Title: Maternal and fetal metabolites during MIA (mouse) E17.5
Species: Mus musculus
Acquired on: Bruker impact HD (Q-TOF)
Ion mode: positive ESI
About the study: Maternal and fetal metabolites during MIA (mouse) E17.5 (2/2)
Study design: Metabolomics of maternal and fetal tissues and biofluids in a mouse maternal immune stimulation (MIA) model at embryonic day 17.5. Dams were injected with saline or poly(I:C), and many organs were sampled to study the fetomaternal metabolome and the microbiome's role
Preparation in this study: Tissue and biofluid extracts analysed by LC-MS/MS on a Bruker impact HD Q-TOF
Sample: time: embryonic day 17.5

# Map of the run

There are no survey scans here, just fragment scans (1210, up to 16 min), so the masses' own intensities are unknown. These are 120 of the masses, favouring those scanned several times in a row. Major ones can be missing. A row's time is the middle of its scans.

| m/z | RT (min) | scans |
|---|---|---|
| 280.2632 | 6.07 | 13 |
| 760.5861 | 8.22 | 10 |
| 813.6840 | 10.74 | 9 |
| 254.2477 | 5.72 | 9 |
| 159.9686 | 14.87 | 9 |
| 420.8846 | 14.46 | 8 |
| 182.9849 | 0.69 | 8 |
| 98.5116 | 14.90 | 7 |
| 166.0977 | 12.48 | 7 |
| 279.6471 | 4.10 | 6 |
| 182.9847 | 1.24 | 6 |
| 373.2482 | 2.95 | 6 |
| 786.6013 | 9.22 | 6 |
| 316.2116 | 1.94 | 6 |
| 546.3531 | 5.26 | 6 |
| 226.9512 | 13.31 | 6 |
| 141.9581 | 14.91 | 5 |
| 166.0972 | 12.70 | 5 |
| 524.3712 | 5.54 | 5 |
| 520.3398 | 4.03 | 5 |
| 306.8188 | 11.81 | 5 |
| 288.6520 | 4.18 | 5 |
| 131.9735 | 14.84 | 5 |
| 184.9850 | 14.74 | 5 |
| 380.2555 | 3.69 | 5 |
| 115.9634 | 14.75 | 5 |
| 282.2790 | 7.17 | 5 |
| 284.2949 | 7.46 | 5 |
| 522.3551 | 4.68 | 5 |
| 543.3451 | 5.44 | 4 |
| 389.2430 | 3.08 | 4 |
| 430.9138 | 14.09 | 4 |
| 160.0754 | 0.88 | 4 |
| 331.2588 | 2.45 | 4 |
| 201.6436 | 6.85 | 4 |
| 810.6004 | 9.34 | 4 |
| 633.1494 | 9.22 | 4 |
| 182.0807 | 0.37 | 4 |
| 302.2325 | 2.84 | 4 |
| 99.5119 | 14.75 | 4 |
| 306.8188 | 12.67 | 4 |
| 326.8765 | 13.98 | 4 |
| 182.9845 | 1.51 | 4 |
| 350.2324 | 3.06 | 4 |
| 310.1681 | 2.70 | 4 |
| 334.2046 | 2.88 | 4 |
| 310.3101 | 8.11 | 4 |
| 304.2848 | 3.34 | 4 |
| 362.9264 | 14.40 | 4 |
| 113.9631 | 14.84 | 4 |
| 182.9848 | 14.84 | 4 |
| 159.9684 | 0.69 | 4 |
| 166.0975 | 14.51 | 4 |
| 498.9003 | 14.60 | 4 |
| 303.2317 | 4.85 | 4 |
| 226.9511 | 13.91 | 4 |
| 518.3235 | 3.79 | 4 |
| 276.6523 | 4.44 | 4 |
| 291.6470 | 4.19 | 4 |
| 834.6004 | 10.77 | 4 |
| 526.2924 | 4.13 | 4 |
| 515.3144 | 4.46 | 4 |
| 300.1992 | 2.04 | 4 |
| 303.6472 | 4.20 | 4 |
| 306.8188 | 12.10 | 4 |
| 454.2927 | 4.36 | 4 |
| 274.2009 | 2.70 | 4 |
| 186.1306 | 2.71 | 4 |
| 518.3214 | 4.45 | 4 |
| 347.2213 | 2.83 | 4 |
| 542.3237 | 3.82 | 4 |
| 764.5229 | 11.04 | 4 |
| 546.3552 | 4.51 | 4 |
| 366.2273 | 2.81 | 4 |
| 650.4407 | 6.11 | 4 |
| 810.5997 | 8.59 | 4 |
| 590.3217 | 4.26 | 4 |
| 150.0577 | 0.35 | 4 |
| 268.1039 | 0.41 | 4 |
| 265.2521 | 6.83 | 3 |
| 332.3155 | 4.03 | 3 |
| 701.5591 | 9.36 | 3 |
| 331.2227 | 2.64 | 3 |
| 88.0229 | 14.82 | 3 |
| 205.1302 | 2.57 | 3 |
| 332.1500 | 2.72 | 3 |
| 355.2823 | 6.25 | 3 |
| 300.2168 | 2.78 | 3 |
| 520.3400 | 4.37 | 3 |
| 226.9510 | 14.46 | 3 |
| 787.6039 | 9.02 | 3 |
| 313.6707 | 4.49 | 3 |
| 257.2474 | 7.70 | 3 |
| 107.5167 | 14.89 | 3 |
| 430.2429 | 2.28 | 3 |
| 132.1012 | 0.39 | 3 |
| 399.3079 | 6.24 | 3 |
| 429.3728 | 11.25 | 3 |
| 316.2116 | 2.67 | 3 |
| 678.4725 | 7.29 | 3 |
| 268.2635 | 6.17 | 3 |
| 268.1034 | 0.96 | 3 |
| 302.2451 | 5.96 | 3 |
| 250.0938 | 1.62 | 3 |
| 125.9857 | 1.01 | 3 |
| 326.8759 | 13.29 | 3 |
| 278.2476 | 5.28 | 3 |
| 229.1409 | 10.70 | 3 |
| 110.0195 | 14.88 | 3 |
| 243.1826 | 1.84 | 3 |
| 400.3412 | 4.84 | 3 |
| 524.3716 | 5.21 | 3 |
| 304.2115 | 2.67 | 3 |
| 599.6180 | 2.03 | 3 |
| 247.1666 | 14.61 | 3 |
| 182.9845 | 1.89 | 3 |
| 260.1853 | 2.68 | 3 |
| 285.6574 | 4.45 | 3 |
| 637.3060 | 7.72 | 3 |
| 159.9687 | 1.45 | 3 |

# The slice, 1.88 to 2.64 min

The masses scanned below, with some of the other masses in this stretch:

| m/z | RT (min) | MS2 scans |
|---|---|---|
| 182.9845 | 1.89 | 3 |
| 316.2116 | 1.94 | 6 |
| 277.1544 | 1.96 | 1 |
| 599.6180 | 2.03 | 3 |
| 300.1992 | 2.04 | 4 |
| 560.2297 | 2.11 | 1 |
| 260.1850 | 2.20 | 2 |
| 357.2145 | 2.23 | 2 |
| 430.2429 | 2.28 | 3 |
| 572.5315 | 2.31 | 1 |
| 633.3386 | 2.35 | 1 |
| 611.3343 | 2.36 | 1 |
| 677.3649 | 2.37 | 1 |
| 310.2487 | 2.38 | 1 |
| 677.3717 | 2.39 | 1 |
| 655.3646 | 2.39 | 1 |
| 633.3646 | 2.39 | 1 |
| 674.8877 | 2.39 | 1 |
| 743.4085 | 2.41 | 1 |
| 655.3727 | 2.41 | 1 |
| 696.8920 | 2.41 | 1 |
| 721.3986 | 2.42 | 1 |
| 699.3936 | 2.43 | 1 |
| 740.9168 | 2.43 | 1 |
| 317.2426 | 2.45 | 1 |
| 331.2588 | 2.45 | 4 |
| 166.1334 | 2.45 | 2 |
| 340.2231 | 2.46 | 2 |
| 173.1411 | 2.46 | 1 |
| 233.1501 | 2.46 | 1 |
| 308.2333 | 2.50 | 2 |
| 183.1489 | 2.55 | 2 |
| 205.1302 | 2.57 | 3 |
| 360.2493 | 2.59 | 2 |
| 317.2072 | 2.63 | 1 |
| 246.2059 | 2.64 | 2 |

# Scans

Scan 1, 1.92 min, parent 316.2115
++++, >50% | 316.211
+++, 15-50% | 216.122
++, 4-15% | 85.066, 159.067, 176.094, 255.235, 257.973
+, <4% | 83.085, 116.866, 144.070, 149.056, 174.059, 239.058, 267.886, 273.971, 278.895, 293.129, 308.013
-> Likely formula C16H29NO5 ([M+H]+, ion C16H30NO5+).

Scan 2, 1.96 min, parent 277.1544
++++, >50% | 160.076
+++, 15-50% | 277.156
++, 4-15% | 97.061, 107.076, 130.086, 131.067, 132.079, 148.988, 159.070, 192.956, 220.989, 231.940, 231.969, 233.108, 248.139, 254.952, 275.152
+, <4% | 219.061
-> Ion formula probably C15H21N2O3+. Estimated probability 0.70.
Peak formulas, by exact mass: 130.086 C6H12NO2+; 160.076 C10H10NO+

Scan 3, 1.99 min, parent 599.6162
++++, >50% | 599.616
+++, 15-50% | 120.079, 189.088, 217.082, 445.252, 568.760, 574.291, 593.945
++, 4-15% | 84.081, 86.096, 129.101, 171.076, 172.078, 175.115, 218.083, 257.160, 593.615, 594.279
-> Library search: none. Formula: undetermined. By mass alone: 86.096 C5H12N+, 84.081 C5H10N+. Often a marker: 86.096 (leucine or isoleucine immonium), 84.081 (lysine or pipecolate immonium); isomers are possible.

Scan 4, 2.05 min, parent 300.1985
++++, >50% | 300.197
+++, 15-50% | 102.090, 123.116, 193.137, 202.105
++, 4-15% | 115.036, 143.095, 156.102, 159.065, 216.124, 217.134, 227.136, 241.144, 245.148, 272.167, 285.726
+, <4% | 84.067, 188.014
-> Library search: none. Formula: undetermined. Mass differences fit C2H4 to 272.167.

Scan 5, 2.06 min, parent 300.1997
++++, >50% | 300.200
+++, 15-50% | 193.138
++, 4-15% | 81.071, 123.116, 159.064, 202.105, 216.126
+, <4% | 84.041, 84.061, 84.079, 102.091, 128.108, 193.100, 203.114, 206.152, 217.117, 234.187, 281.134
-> Ion formula probably C12H30NO7+. The call may need more than this one scan.

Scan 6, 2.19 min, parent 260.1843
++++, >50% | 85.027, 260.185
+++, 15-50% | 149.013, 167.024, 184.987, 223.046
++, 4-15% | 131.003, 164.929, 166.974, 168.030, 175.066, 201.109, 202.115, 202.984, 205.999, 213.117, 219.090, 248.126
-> Ion formula probably C13H26NO4+. This scan alone may not settle the call. Much of the strong signal is not assigned to this ion.

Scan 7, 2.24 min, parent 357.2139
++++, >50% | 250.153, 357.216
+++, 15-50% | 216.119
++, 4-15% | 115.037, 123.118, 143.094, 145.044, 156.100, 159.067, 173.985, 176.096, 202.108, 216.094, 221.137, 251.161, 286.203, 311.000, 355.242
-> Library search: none. Formula: undetermined. By mass alone: 123.118 C9H15+.

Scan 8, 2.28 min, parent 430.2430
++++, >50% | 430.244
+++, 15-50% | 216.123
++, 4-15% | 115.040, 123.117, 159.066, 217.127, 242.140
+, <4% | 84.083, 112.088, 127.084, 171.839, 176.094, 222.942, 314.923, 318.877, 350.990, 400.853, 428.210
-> [M+H]+ of C21H35NO8, probably COC(=O)CCC(=O)OCCN1C(C)(C)CC(OC(=O)CCC(=O)OC)CC1(C)C. Estimated probability 0.74.
Candidates for C21H35NO8 [M+H]+, with the chance of each: COC(=O)CCC(=O)OCCN1C(C)(C)CC(OC(=O)CCC(=O)OC)CC1(C)C: 0.74; something else: 0.26
Peak formulas, by exact mass: 115.040 C5H7O3+; 123.117 C9H15+; 159.066 C7H11O4+; 216.123 C10H18NO4+; 242.140 C12H20NO4+; 430.244 C21H36NO8+ precursor

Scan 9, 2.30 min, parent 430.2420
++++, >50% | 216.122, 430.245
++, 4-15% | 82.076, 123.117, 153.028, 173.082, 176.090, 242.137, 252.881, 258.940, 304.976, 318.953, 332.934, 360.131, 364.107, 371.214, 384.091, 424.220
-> [M+H]+ of C21H35NO8, probably COC(=O)CCC(=O)OCCN1C(C)(C)CC(OC(=O)CCC(=O)OC)CC1(C)C. This scan alone may not settle the call. Estimated probability 0.73.
Candidates for C21H35NO8 [M+H]+, with the chance of each: COC(=O)CCC(=O)OCCN1C(C)(C)CC(OC(=O)CCC(=O)OC)CC1(C)C: 0.73; something else: 0.27
Peak formulas, by exact mass: 123.117 C9H15+; 176.090 C7H14NO4+; 216.122 C10H18NO4+; 242.137 C12H20NO4+; 430.245 C21H36NO8+ precursor

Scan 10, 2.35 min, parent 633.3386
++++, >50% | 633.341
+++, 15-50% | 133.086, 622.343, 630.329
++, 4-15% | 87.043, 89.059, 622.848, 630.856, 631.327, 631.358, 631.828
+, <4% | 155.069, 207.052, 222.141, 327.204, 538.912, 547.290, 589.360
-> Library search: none. Formula: undetermined. By mass alone: 89.059 C4H9O2+, 87.043 C4H7O2+. Often a marker: 89.059 (polyethylene glycol unit); isomers are possible.

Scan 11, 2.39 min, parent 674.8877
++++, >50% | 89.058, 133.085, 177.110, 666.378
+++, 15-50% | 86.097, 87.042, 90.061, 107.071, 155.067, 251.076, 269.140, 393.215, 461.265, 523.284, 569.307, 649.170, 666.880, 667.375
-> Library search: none. Formula: undetermined. By mass alone: 86.097 C5H12N+. Often a marker: 86.097 (leucine or isoleucine immonium); isomers are possible.

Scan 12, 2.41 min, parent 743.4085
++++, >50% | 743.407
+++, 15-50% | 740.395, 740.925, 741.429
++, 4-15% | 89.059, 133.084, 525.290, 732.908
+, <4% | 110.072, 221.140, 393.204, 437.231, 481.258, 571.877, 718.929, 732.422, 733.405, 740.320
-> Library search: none. Formula: undetermined. By mass alone: 89.059 C4H9O2+. Often a marker: 89.059 (polyethylene glycol unit); isomers are possible.

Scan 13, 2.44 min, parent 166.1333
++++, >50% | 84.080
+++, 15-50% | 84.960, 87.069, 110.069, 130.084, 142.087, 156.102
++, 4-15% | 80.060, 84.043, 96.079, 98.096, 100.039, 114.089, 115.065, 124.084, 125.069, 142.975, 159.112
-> Ion formula probably C9H16N3+. Much of the strong signal is not assigned to this ion.

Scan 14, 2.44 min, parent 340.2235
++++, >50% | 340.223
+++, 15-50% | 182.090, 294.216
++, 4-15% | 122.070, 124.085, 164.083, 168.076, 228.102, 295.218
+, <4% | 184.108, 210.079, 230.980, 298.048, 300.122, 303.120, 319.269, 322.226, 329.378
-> Composition C17H30N3O4+; not identified further. This scan alone may not settle the call.

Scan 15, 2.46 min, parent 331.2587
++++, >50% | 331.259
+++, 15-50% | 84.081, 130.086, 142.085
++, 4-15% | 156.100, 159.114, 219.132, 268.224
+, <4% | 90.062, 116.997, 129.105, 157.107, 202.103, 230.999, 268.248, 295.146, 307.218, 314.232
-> Ion formula probably C17H35N2O4+. This scan alone may not settle the call. Estimated probability 0.71.
Peak formulas, by exact mass: 84.081 C5H10N+; 130.086 C6H12NO2+; 142.085 C7H12NO2+; 159.114 C7H15N2O2+; 314.232 C17H32NO4+; 331.259 C17H35N2O4+ precursor

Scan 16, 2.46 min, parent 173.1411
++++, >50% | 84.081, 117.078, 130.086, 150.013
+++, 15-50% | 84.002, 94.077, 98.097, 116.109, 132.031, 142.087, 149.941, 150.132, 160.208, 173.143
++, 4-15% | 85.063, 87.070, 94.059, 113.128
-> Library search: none. Formula: undetermined. Mass differences fit C4H8 to 117.078. By mass alone: 98.097 C6H12N+, 84.081 C5H10N+. Often a marker: 84.081 (lysine or pipecolate immonium); isomers are possible.

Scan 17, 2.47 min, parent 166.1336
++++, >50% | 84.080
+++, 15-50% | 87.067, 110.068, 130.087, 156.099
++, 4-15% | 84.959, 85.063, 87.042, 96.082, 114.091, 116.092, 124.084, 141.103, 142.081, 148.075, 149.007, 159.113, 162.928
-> Ion formula probably C9H16N3+. Much of the strong signal is not assigned to this ion.

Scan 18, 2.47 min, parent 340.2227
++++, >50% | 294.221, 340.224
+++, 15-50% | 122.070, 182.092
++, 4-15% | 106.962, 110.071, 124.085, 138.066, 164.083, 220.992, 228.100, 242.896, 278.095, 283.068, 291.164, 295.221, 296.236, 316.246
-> Ion formula probably C17H30N3O4+.

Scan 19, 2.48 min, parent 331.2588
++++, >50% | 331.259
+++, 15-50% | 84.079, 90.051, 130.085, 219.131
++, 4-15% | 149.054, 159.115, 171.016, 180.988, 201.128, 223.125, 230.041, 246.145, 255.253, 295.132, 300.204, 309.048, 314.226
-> Composition C17H35N2O4+; not identified further. This scan alone may not settle the call.

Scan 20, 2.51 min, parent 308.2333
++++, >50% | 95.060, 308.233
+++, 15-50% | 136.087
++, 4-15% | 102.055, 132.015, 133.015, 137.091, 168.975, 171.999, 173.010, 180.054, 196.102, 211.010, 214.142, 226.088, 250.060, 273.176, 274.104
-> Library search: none. Formula: undetermined. By mass alone: 102.055 C4H8NO2+, 95.060 C5H7N2+.

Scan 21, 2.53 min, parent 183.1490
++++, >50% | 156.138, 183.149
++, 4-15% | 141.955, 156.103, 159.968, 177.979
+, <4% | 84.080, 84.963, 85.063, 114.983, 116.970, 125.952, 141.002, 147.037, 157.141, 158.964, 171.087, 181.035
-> Likely formula C10H18N2O ([M+H]+, ion C10H19N2O+). This scan alone may not settle the call. Estimated probability 0.86.
Peak formulas, by exact mass: 156.138 C9H18NO+; 183.149 C10H19N2O+ precursor

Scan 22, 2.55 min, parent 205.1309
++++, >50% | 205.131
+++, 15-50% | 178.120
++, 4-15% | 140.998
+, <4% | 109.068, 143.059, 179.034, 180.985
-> Appears at about the same time as scan 21, and together they fit one molecule, C10H18N2O, as [M+H]+ there and [M+Na]+ here. The ion is then C10H18N2NaO+.
Peak formulas, by exact mass: 178.120 C9H17NNaO+; 205.131 C10H18N2NaO+ precursor

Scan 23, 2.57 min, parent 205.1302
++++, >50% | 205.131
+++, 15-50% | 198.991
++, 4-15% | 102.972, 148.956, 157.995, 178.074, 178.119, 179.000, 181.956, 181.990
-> Appears at about the same time as scan 21, and together they fit one molecule, C10H18N2O, as [M+H]+ there and [M+Na]+ here. That would make the ion C10H18N2NaO+.

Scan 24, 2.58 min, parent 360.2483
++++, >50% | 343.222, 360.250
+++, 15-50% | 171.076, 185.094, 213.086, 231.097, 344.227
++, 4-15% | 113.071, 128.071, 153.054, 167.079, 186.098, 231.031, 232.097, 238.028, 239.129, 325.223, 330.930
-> Likely formula C17H33N3O5 ([M+H]+, ion C17H34N3O5+). Estimated probability 0.70. Likely class: Carboxylic acids and derivatives.
Peak formulas, by exact mass: 113.071 C5H9N2O+; 128.071 C6H10NO2+; 153.054 C8H9O3+; 171.076 C7H11N2O3+; 231.097 C9H15N2O5+; 343.222 C17H31N2O5+; 360.250 C17H34N3O5+ precursor

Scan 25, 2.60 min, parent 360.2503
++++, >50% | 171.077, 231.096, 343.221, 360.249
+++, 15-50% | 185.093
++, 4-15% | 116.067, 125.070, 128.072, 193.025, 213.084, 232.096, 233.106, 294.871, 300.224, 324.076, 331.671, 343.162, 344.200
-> Composition C17H34N3O5+; not identified further. Estimated probability 0.92. Likely class: Carboxylic acids and derivatives. This scan alone may not settle the call.
Peak formulas, by exact mass: 125.070 C6H9N2O+; 128.072 C6H10NO2+; 171.077 C7H11N2O3+; 185.093 C8H13N2O3+; 231.096 C9H15N2O5+; 343.221 C17H31N2O5+; 360.249 C17H34N3O5+ precursor

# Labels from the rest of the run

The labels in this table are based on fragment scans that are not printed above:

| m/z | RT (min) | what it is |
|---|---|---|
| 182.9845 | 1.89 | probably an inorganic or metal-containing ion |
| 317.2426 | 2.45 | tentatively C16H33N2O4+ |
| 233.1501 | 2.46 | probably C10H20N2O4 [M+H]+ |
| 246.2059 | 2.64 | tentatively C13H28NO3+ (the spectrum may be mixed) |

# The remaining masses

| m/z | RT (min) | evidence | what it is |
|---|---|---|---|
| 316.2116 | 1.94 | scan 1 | probably C16H29NO5 [M+H]+ |
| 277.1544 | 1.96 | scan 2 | tentatively C15H21N2O3+ |
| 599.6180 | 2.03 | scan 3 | unknown |
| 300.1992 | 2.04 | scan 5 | tentatively C12H30NO7+ |
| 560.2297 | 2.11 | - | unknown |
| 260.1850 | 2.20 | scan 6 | tentatively C13H26NO4+ (the spectrum may be mixed) |
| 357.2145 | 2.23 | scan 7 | unknown |
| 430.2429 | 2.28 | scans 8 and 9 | likely COC(=O)CCC(=O)OCCN1C(C)(C)CC(OC(=O)CCC(=O)OC)CC1(C)C, C21H35NO8 [M+H]+, usually a lab contaminant |
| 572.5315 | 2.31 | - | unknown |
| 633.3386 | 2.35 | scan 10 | unknown |
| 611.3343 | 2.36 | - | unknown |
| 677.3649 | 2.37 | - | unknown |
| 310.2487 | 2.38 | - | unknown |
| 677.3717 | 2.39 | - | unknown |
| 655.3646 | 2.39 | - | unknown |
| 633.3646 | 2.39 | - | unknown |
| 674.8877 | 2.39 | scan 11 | unknown |
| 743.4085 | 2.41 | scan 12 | unknown |
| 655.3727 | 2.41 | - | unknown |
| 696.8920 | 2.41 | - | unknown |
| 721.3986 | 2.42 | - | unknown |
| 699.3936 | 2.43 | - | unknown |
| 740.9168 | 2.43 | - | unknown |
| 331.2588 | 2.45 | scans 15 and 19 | tentatively C17H35N2O4+ |
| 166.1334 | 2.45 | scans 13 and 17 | tentatively C9H16N3+ (the spectrum may be mixed) |
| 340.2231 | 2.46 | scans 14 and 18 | probably C17H30N3O4+ |
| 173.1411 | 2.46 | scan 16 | unknown |
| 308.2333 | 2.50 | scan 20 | unknown |
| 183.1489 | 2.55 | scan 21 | probably C10H18N2O [M+H]+ |
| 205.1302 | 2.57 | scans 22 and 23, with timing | probably [M+Na]+ of the molecule that gives 183.1489 (C10H18N2O) |
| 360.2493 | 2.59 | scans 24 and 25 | probably C17H33N3O5 [M+H]+ |
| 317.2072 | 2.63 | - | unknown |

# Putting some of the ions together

- At 2.55 min, 2 masses probably come from one molecule, C10H18N2O: 183.1489 [M+H]+ and 205.1302 [M+Na]+.